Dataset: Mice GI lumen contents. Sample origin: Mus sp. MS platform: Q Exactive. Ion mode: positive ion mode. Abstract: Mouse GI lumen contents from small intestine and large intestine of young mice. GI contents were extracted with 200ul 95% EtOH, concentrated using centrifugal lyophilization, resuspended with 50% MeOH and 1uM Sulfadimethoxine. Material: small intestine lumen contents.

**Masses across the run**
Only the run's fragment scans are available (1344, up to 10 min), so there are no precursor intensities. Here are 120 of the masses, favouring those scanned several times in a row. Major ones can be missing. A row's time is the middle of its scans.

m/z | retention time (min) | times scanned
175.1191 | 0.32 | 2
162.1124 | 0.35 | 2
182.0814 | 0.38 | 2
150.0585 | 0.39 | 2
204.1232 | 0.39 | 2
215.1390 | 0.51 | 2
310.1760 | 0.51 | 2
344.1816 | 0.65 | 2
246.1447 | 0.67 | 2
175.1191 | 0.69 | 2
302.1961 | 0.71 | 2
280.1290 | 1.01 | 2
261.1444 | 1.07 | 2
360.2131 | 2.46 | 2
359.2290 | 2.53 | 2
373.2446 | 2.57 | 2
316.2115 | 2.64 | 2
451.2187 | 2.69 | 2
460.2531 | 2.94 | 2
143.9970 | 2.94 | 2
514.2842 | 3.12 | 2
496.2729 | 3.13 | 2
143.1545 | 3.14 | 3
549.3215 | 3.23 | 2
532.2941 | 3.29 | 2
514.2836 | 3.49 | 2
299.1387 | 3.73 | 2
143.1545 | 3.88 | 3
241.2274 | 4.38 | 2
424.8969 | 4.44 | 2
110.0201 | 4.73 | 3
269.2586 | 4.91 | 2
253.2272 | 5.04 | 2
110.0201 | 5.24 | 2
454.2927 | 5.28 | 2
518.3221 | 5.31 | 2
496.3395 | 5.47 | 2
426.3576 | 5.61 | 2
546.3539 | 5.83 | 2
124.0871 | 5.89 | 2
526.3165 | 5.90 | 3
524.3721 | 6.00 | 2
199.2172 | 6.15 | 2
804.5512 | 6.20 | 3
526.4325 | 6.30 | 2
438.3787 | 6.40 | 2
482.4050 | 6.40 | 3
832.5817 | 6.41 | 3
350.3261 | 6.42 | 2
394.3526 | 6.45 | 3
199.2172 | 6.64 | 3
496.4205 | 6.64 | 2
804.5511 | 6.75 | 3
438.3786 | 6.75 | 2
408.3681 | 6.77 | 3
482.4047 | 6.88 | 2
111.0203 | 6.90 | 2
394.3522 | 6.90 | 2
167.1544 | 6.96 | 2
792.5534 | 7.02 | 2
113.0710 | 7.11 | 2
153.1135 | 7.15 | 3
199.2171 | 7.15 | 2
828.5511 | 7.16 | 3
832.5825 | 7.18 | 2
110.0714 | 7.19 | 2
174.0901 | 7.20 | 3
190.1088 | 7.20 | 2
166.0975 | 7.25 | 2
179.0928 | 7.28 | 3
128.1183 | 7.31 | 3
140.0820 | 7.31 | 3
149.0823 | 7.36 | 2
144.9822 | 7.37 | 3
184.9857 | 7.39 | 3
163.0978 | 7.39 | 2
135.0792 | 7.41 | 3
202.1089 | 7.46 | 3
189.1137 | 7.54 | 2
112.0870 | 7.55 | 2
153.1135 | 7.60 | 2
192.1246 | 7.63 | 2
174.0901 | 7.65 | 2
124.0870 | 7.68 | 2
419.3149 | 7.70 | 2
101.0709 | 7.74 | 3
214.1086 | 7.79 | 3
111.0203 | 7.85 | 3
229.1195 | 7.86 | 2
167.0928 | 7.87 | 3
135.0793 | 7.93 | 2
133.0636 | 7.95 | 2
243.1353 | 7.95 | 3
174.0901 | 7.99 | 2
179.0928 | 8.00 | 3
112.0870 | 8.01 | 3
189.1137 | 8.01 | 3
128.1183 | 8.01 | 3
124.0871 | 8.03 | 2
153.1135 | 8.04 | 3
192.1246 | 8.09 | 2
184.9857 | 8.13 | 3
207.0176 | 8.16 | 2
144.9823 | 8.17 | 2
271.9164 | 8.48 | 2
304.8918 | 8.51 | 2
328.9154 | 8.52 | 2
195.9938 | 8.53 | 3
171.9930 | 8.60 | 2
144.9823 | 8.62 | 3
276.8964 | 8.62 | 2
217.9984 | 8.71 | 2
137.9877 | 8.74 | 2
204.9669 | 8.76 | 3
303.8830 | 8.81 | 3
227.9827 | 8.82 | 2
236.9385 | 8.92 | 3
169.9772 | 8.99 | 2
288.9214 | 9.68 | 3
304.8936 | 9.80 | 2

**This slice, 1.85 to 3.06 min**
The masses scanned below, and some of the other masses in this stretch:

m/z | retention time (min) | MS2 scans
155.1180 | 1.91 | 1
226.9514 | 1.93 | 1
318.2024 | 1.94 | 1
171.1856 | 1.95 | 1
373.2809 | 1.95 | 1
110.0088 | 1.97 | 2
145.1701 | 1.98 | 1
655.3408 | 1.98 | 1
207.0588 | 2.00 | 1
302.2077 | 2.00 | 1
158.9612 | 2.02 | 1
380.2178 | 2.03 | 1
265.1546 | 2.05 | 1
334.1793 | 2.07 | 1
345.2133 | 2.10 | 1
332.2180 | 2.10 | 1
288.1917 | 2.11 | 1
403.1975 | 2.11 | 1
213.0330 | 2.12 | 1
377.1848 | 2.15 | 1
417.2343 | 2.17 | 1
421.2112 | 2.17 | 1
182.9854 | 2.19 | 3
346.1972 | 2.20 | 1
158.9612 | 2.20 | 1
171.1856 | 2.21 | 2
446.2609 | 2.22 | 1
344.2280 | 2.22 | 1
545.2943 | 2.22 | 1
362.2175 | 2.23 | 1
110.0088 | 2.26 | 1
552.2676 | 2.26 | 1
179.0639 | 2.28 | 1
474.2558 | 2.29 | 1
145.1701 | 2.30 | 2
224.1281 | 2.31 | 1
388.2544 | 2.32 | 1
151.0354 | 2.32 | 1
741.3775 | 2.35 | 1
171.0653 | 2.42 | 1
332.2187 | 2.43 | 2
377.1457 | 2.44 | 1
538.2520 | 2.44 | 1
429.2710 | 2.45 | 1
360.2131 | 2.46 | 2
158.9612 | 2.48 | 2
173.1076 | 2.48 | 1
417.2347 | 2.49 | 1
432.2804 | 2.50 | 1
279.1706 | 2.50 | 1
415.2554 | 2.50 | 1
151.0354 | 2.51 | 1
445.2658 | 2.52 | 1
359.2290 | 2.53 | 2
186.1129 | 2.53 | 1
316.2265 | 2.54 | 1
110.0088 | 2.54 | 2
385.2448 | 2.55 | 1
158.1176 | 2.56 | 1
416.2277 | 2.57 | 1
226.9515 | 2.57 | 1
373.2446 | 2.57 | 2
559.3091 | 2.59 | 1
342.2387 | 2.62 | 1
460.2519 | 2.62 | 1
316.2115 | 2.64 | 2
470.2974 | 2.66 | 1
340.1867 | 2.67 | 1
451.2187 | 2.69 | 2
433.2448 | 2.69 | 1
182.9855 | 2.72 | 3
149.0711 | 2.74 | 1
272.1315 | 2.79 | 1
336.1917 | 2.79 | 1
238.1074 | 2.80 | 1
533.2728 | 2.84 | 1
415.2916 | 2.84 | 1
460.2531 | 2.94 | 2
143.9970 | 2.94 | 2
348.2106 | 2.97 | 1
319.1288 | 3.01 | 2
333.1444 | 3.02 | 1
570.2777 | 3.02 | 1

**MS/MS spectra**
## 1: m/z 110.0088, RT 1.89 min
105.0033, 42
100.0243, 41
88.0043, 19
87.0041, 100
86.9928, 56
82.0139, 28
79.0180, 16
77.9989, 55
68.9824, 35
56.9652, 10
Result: Reads as magnesium adduct ion (MgC3H4NO2+).

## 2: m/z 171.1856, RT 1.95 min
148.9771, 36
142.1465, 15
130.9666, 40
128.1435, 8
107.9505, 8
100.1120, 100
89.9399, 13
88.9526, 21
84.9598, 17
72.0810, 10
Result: Ion C10H23N2+, likely [M+H]+ of C10H22N2; structure open. Some main peaks are unassigned, so the spectrum may be mixed.

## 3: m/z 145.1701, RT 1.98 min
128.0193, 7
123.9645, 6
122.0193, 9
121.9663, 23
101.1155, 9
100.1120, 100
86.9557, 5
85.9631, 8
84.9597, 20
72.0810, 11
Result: Ion C8H21N2+, likely [M+H]+ of C8H20N2; structure open. Likely class: Organonitrogen compounds.
Ranked candidates for C8H20N2 [M+H]+: N,N'-diethylbutane-1,4-diamine, CCNCCCCNCC 27% | not listed 73%
Assigned peaks: 72.0810 C4H10N+ (C4H11N lost) | 100.1120 C6H14N+ (C2H7N lost)

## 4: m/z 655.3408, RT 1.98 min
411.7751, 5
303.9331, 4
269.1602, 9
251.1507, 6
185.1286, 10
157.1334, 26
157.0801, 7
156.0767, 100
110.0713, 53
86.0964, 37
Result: Ion C28H47N8O10+, likely [M+H]+ of C28H46N8O10; structure open.
Assigned peaks: 86.0964 C5H12N+ | 110.0713 C5H8N3+ | 156.0767 C6H10N3O2+ | 157.1334 C8H17N2O+ | 185.1286 C9H17N2O2+ | 251.1507 C12H19N4O2+

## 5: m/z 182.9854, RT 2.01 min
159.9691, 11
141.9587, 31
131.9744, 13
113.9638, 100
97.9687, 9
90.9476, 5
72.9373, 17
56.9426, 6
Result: Reads as inorganic or metal-containing ion.

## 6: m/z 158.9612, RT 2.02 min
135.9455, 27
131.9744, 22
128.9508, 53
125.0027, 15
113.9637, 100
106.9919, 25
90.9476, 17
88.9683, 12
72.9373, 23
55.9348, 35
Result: Reads as inorganic or metal-containing ion.

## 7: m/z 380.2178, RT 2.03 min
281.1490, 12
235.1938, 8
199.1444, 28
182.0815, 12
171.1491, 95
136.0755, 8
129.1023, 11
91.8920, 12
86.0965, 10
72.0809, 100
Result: Tentatively Val-Val-Tyr, CC(C)C(N)C(=O)NC(C(=O)NC(Cc1ccc(O)cc1)C(=O)O)C(C)C or a related isomer (C19H29N3O5, [M+H]+).
Assigned peaks: 72.0809 C4H10N+ | 86.0965 C5H12N+ | 129.1023 C6H13N2O+ | 136.0755 C8H10NO+ | 171.1491 C9H19N2O+ | 182.0815 C9H12NO3+ (C10H18N2O2 lost) | 199.1444 C10H19N2O2+ (C9H11NO3 lost) | 281.1490 C14H21N2O4+ (C5H9NO lost)

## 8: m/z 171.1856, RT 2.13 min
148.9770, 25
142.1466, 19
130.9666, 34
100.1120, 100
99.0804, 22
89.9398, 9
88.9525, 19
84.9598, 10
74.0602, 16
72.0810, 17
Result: Ion C10H23N2+, likely [M+H]+ of C10H22N2; structure open.
Assigned peaks: 72.0810 C4H10N+ (C6H13N lost) | 100.1120 C6H14N+ (C4H9N lost)

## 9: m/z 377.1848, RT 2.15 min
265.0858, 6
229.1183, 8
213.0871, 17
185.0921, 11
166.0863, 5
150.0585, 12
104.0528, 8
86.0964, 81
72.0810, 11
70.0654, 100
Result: Small ions: 86.0964 C5H12N+, 72.0810 C4H10N+, 70.0654 C4H8N+. Formula candidates: C15H29N4O5S+, score 0.37. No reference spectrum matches.

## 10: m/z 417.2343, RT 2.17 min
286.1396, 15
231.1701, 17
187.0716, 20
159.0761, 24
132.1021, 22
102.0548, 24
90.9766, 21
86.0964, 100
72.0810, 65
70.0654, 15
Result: Ion C18H33N4O7+, likely [M+H]+ of C18H32N4O7; structure open.
Assigned peaks: 70.0654 C4H8N+ | 72.0810 C4H10N+ | 86.0964 C5H12N+ | 102.0548 C4H8NO2+ | 132.1021 C6H14NO2+ | 159.0761 C6H11N2O3+ | 187.0716 C7H11N2O4+ | 231.1701 C11H23N2O3+ (C7H10N2O4 lost) | 286.1396 C12H20N3O5+ (C6H13NO2 lost)

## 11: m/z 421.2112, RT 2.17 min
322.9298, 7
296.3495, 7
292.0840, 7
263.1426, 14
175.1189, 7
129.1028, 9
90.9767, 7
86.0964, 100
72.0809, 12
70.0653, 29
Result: Tentative composition C17H33N4O6S+.
Assigned peaks: 70.0653 C4H8N+ | 72.0809 C4H10N+ | 86.0964 C5H12N+ | 129.1028 C6H13N2O+ | 175.1189 C6H15N4O2+ | 263.1426 C11H23N2O3S+ (C6H10N2O3 lost)

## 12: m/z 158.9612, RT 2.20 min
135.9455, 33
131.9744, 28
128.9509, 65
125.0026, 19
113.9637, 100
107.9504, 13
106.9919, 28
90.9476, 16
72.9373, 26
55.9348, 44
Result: Reads as inorganic or metal-containing ion.

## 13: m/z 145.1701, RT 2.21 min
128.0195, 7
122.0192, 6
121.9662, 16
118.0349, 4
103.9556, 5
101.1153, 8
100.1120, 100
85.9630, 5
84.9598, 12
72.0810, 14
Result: Ion C8H21N2+, likely [M+H]+ of C8H20N2; structure open. This scan alone may not settle the call.
Ranked candidates for C8H20N2 [M+H]+: N,N'-diethylbutane-1,4-diamine, CCNCCCCNCC 29% | not listed 71%
Assigned peaks: 72.0810 C4H10N+ (C4H11N lost) | 100.1120 C6H14N+ (C2H7N lost)

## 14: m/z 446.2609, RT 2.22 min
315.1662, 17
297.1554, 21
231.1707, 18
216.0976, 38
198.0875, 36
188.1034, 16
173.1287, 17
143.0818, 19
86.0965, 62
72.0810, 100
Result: Tentative composition C19H36N5O7+.
Assigned peaks: 72.0810 C4H10N+ | 86.0965 C5H12N+ | 143.0818 C6H11N2O2+ | 173.1287 C8H17N2O2+ | 188.1034 C7H14N3O3+ | 198.0875 C8H12N3O3+ | 216.0976 C8H14N3O4+ | 231.1707 C11H23N2O3+ | 297.1554 C13H21N4O4+ (C6H15NO3 lost) | 315.1662 C13H23N4O5+ (C6H13NO2 lost)

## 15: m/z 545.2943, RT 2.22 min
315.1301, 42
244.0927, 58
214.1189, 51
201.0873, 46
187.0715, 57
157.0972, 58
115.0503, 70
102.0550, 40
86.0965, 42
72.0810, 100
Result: Ion C23H41N6O9+, likely [M+H]+ of C23H40N6O9; structure open.
Assigned peaks: 72.0810 C4H10N+ | 86.0965 C5H12N+ | 102.0550 C4H8NO2+ | 115.0503 C4H7N2O2+ | 157.0972 C7H13N2O2+ | 187.0715 C7H11N2O4+ | 201.0873 C8H13N2O4+ | 214.1189 C9H16N3O3+ | 244.0927 C9H14N3O5+ | 315.1301 C12H19N4O6+

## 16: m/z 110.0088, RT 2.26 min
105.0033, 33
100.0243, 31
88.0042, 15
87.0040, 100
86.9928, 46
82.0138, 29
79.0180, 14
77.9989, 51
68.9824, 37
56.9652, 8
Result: Reads as magnesium adduct ion (MgC3H4NO2+).

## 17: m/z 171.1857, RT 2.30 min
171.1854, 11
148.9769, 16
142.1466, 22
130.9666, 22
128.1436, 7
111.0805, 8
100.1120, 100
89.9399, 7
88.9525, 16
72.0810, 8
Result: Ion C10H23N2+, likely [M+H]+ of C10H22N2; structure open.
Assigned peaks: 72.0810 C4H10N+ (C6H13N lost) | 100.1120 C6H14N+ (C4H9N lost) | 128.1436 C8H18N+ (C2H5N lost) | 171.1854 C10H23N2+ precursor

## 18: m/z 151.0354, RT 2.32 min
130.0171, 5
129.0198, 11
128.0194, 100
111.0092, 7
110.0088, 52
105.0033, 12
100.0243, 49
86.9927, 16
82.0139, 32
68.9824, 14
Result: Reads as magnesium adduct ion (MgC5H7N2O2+).

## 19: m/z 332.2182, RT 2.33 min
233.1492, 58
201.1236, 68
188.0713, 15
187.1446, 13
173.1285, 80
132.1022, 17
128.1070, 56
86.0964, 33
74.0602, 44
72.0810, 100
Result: Ion C15H30N3O5+, likely [M+H]+ of C15H29N3O5; structure open.
Ranked candidates for C15H29N3O5 [M+H]+: Val-Thr-Leu, CC(C)CC(NC(=O)C(NC(=O)C(N)C(C)C)C(C)O)C(=O)O 16% | Val-Thr-Ile, CCC(C)C(NC(=O)C(NC(=O)C(N)C(C)C)C(C)O)C(=O)O 6% | not listed 78%
Assigned peaks: 72.0810 C4H10N+ | 74.0602 C3H8NO+ | 86.0964 C5H12N+ | 128.1070 C7H14NO+ | 132.1022 C6H14NO2+ | 173.1285 C8H17N2O2+ (C7H13NO3 lost) | 187.1446 C9H19N2O2+ (C6H11NO3 lost) | 201.1236 C9H17N2O3+ (C6H13NO2 lost) | 233.1492 C10H21N2O4+ (C5H9NO lost)

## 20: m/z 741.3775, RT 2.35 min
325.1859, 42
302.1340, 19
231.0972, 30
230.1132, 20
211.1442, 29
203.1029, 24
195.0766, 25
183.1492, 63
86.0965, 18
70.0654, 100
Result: Tentative composition C32H53N8O12+.
Ranked candidates for C32H52N8O12 [M+H]+: CC(C)CC(NC(=O)C1CCCN1C(=O)C(C)NC(=O)C(CCC(=O)O)NC(=O)C(N)C(C)O)C(=O)NC(CC(N)=O)C(=O)N1CCCC1C(=O)O (in silico) 12% | not listed 88%
Assigned peaks: 70.0654 C4H8N+ | 86.0965 C5H12N+ | 183.1492 C10H19N2O+ | 195.0766 C9H11N2O3+ | 203.1029 C8H15N2O4+ | 211.1442 C11H19N2O2+ | 230.1132 C9H16N3O4+ | 231.0972 C9H15N2O5+ | 302.1340 C12H20N3O6+

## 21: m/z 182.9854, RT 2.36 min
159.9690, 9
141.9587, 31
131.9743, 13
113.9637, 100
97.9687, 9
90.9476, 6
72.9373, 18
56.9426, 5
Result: Reads as inorganic or metal-containing ion.

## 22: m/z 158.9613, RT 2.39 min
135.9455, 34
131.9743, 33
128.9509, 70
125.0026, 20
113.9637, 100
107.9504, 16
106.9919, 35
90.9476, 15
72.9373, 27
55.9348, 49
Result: Reads as inorganic or metal-containing ion.

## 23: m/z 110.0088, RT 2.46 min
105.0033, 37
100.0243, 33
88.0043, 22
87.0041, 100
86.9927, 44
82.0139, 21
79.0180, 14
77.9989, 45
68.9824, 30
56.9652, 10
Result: Reads as magnesium adduct ion (MgC3H4NO2+).

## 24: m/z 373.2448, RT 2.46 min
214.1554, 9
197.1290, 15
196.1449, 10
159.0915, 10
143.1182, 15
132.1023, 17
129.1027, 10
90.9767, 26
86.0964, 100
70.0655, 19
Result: Tentative composition C17H33N4O5+.
Ranked candidates for C17H32N4O5 [M+H]+: Leu-Gln-Ile, CCC(C)C(NC(=O)C(CCC(N)=O)NC(=O)C(N)CC(C)C)C(=O)O 10% | CCC(C)C(NC(=O)C(C)NC(=O)CN)C(=O)NC(CC(C)C)C(=O)O (in silico) 3% | not listed 87%
Assigned peaks: 70.0655 C4H8N+ | 86.0964 C5H12N+ | 129.1027 C6H13N2O+ | 132.1023 C6H14NO2+ | 143.1182 C7H15N2O+ | 159.0915 C10H11N2+ | 196.1449 C10H18N3O+ (C7H15NO4 lost) | 197.1290 C10H17N2O2+ (C7H16N2O3 lost) | 214.1554 C10H20N3O2+ (C7H13NO3 lost)

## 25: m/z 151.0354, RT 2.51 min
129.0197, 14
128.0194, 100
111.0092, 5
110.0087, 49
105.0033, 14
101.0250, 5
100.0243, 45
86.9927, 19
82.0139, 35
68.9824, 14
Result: Reads as magnesium adduct ion (MgC5H7N2O2+).

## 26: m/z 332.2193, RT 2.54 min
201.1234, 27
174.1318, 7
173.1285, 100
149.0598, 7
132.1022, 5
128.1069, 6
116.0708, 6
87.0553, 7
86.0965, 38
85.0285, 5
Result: Ion C15H30N3O5+, likely [M+H]+ of C15H29N3O5; structure open. Likely class: Carboxylic acids and derivatives.
Ranked candidates for C15H29N3O5 [M+H]+: Ser-Ile-Ile, CCC(C)C(NC(=O)C(NC(=O)C(N)CO)C(C)CC)C(=O)O 16% | Ser-Ile-Leu, CCC(C)C(NC(=O)C(N)CO)C(=O)NC(CC(C)C)C(=O)O 10% | Ser-Leu-Leu, CC(C)CC(NC(=O)C(CC(C)C)NC(=O)C(N)CO)C(=O)O 4% | Ser-Leu-Ile, CCC(C)C(NC(=O)C(CC(C)C)NC(=O)C(N)CO)C(=O)O 4% | not listed 66%
Assigned peaks: 85.0285 C4H5O2+ | 86.0965 C5H12N+ | 87.0553 C3H7N2O+ | 116.0708 C5H10NO2+ | 128.1069 C7H14NO+ | 132.1022 C6H14NO2+ | 149.0598 C9H9O2+ | 173.1285 C8H17N2O2+ (C7H13NO3 lost) | 201.1234 C9H17N2O3+ (C6H13NO2 lost)

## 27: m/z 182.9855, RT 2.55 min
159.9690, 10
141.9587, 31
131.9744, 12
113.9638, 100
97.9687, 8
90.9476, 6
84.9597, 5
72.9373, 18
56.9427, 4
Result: Reads as inorganic or metal-containing ion.

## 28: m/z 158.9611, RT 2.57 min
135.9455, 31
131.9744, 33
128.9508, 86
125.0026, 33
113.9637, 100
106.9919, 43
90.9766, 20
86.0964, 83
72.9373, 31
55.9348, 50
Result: Reads as inorganic or metal-containing ion.

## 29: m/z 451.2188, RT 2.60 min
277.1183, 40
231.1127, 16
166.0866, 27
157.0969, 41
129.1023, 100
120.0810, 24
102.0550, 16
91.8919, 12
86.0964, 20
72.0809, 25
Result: Ion C21H31N4O7+, likely [M+H]+ of C21H30N4O7; structure open.
Assigned peaks: 72.0809 C4H10N+ | 86.0964 C5H12N+ | 102.0550 C4H8NO2+ | 120.0810 C8H10N+ | 129.1023 C6H13N2O+ | 157.0969 C7H13N2O2+ | 166.0866 C9H12NO2+ | 231.1127 C13H15N2O2+ | 277.1183 C14H17N2O4+ (C7H14N2O3 lost)

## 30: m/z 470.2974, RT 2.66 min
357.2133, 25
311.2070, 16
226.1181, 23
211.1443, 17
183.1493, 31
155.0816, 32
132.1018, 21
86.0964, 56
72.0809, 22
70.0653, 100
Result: Ion C22H40N5O6+, likely [M+H]+ of C22H39N5O6; structure open.
Assigned peaks: 70.0653 C4H8N+ | 72.0809 C4H10N+ | 86.0964 C5H12N+ | 132.1018 C6H14NO2+ | 155.0816 C7H11N2O2+ | 183.1493 C10H19N2O+ | 211.1443 C11H19N2O2+ | 226.1181 C10H16N3O3+ | 311.2070 C15H27N4O3+ (C7H13NO3 lost) | 357.2133 C16H29N4O5+ (C6H11NO lost)

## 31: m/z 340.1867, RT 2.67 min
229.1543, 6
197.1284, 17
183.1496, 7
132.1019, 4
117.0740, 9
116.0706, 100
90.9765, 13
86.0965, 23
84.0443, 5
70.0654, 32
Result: Tentatively CCC(C)C(NC(=O)C1CCC(=O)N1)C(=O)N1CCCC1C(=O)O or a related isomer (C16H25N3O5, [M+H]+).
Assigned peaks: 70.0654 C4H8N+ | 84.0443 C4H6NO+ | 86.0965 C5H12N+ | 116.0706 C5H10NO2+ | 132.1019 C6H14NO2+ | 183.1496 C10H19N2O+ (C6H7NO4 lost) | 197.1284 C10H17N2O2+ (C6H9NO3 lost) | 229.1543 C11H21N2O3+ (C5H5NO2 lost)

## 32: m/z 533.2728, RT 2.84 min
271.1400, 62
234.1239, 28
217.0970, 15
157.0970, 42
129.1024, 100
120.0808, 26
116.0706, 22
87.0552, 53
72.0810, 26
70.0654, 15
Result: Tentatively CC(C)C(NC(=O)CN)C(=O)NC(CC(N)=O)C(=O)NC(Cc1ccccc1)C(=O)N1CCCC1C(=O)O or a related isomer (C25H36N6O7, [M+H]+).
Assigned peaks: 70.0654 C4H8N+ | 72.0810 C4H10N+ | 87.0552 C3H7N2O+ | 116.0706 C5H10NO2+ | 120.0808 C8H10N+ | 129.1024 C6H13N2O+ | 157.0970 C7H13N2O2+ | 217.0970 C12H13N2O2+ | 234.1239 C12H16N3O2+ | 271.1400 C11H19N4O4+

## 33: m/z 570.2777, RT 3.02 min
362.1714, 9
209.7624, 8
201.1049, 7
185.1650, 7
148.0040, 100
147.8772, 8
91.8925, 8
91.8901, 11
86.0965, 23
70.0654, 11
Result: Small ions: 86.0965 C5H12N+, 70.0654 C4H8N+. Formula: undetermined. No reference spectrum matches.

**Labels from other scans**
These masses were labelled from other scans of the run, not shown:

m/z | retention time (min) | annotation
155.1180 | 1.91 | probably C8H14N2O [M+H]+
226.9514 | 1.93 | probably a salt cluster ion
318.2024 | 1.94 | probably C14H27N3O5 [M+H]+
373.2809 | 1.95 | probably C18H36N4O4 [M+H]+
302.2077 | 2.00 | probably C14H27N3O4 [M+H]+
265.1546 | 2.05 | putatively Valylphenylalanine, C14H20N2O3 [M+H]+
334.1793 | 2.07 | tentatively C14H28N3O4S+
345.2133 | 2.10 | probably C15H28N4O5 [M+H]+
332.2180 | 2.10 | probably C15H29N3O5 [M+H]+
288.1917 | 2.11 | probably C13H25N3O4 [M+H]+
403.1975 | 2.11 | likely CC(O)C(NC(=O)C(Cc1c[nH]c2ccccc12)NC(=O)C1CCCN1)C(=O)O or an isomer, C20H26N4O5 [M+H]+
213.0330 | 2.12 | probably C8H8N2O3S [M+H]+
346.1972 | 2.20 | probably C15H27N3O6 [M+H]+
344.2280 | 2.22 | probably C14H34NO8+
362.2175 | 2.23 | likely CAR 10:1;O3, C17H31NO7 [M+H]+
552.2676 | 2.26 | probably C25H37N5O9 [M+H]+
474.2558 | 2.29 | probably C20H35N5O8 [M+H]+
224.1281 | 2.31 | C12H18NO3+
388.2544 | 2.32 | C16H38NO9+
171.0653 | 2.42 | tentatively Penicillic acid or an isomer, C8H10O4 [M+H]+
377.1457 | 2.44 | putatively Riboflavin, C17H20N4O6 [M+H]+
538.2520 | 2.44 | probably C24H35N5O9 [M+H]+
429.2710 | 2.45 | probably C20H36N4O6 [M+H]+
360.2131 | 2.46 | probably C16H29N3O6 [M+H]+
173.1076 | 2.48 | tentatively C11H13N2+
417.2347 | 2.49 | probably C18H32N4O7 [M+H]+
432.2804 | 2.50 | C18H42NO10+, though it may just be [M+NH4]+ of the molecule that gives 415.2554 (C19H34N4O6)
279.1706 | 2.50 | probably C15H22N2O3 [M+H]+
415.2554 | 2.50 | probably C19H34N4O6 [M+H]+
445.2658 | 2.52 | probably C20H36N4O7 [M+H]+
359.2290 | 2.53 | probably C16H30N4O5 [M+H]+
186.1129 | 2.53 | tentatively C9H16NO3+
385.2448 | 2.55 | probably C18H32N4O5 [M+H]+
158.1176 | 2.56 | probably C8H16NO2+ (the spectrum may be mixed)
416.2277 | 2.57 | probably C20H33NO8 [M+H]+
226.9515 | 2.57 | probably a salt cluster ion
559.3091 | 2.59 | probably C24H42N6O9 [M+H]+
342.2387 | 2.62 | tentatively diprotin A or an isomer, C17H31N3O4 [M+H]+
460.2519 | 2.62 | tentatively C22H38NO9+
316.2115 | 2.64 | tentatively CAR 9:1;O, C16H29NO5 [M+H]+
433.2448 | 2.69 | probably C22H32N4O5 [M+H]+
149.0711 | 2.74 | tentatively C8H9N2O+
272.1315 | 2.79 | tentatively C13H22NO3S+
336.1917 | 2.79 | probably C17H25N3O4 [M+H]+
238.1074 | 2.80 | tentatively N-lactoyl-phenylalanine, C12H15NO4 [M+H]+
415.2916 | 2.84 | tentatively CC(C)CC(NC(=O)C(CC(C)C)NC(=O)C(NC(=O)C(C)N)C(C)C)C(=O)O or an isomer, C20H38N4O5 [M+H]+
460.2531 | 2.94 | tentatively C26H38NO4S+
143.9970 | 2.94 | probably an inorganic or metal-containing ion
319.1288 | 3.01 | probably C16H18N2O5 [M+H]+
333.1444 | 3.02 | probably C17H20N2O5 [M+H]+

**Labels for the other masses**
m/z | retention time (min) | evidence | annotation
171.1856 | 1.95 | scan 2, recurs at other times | probably C10H22N2 [M+H]+ (the spectrum may be mixed) (perhaps background, or a peak's tail)
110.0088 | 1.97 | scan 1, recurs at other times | probably a magnesium adduct ion (perhaps background, or a peak's tail)
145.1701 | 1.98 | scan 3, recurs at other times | probably C8H20N2 [M+H]+ (perhaps background, or a peak's tail)
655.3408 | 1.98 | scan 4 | probably C28H46N8O10 [M+H]+
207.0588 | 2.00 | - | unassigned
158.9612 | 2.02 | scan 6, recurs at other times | probably an inorganic or metal-containing ion (perhaps background, or a peak's tail)
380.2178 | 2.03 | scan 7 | tentatively Val-Val-Tyr or an isomer, C19H29N3O5 [M+H]+
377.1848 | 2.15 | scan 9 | unassigned
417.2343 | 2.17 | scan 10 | probably C18H32N4O7 [M+H]+
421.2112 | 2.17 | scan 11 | tentatively C17H33N4O6S+
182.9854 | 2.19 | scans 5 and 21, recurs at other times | probably an inorganic or metal-containing ion (perhaps background, or a peak's tail)
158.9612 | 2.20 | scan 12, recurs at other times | probably an inorganic or metal-containing ion (perhaps background, or a peak's tail)
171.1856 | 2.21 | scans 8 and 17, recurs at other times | probably C10H22N2 [M+H]+ (perhaps background, or a peak's tail)
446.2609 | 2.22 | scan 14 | tentatively C19H36N5O7+
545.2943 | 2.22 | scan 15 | probably C23H40N6O9 [M+H]+
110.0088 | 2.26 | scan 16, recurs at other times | probably a magnesium adduct ion (perhaps background, or a peak's tail)
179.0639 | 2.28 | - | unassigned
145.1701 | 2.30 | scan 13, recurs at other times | probably C8H20N2 [M+H]+ (perhaps background, or a peak's tail)
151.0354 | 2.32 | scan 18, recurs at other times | probably a magnesium adduct ion (perhaps background, or a peak's tail)
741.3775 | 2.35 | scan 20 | tentatively C32H53N8O12+
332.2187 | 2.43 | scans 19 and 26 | probably C15H29N3O5 [M+H]+
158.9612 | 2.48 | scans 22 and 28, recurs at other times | probably an inorganic or metal-containing ion (perhaps background, or a peak's tail)
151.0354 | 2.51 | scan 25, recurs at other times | probably a magnesium adduct ion (perhaps background, or a peak's tail)
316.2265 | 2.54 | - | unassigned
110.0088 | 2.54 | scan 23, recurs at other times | probably a magnesium adduct ion (perhaps background, or a peak's tail)
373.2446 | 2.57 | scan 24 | tentatively C17H33N4O5+
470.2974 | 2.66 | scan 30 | probably C22H39N5O6 [M+H]+
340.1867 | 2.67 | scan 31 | tentatively CCC(C)C(NC(=O)C1CCC(=O)N1)C(=O)N1CCCC1C(=O)O or an isomer, C16H25N3O5 [M+H]+
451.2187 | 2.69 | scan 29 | probably C21H30N4O7 [M+H]+
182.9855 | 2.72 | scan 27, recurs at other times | probably an inorganic or metal-containing ion (perhaps background, or a peak's tail)
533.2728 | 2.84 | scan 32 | tentatively CC(C)C(NC(=O)CN)C(=O)NC(CC(N)=O)C(=O)NC(Cc1ccccc1)C(=O)N1CCCC1C(=O)O or an isomer, C25H36N6O7 [M+H]+
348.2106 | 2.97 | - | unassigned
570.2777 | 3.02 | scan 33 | unassigned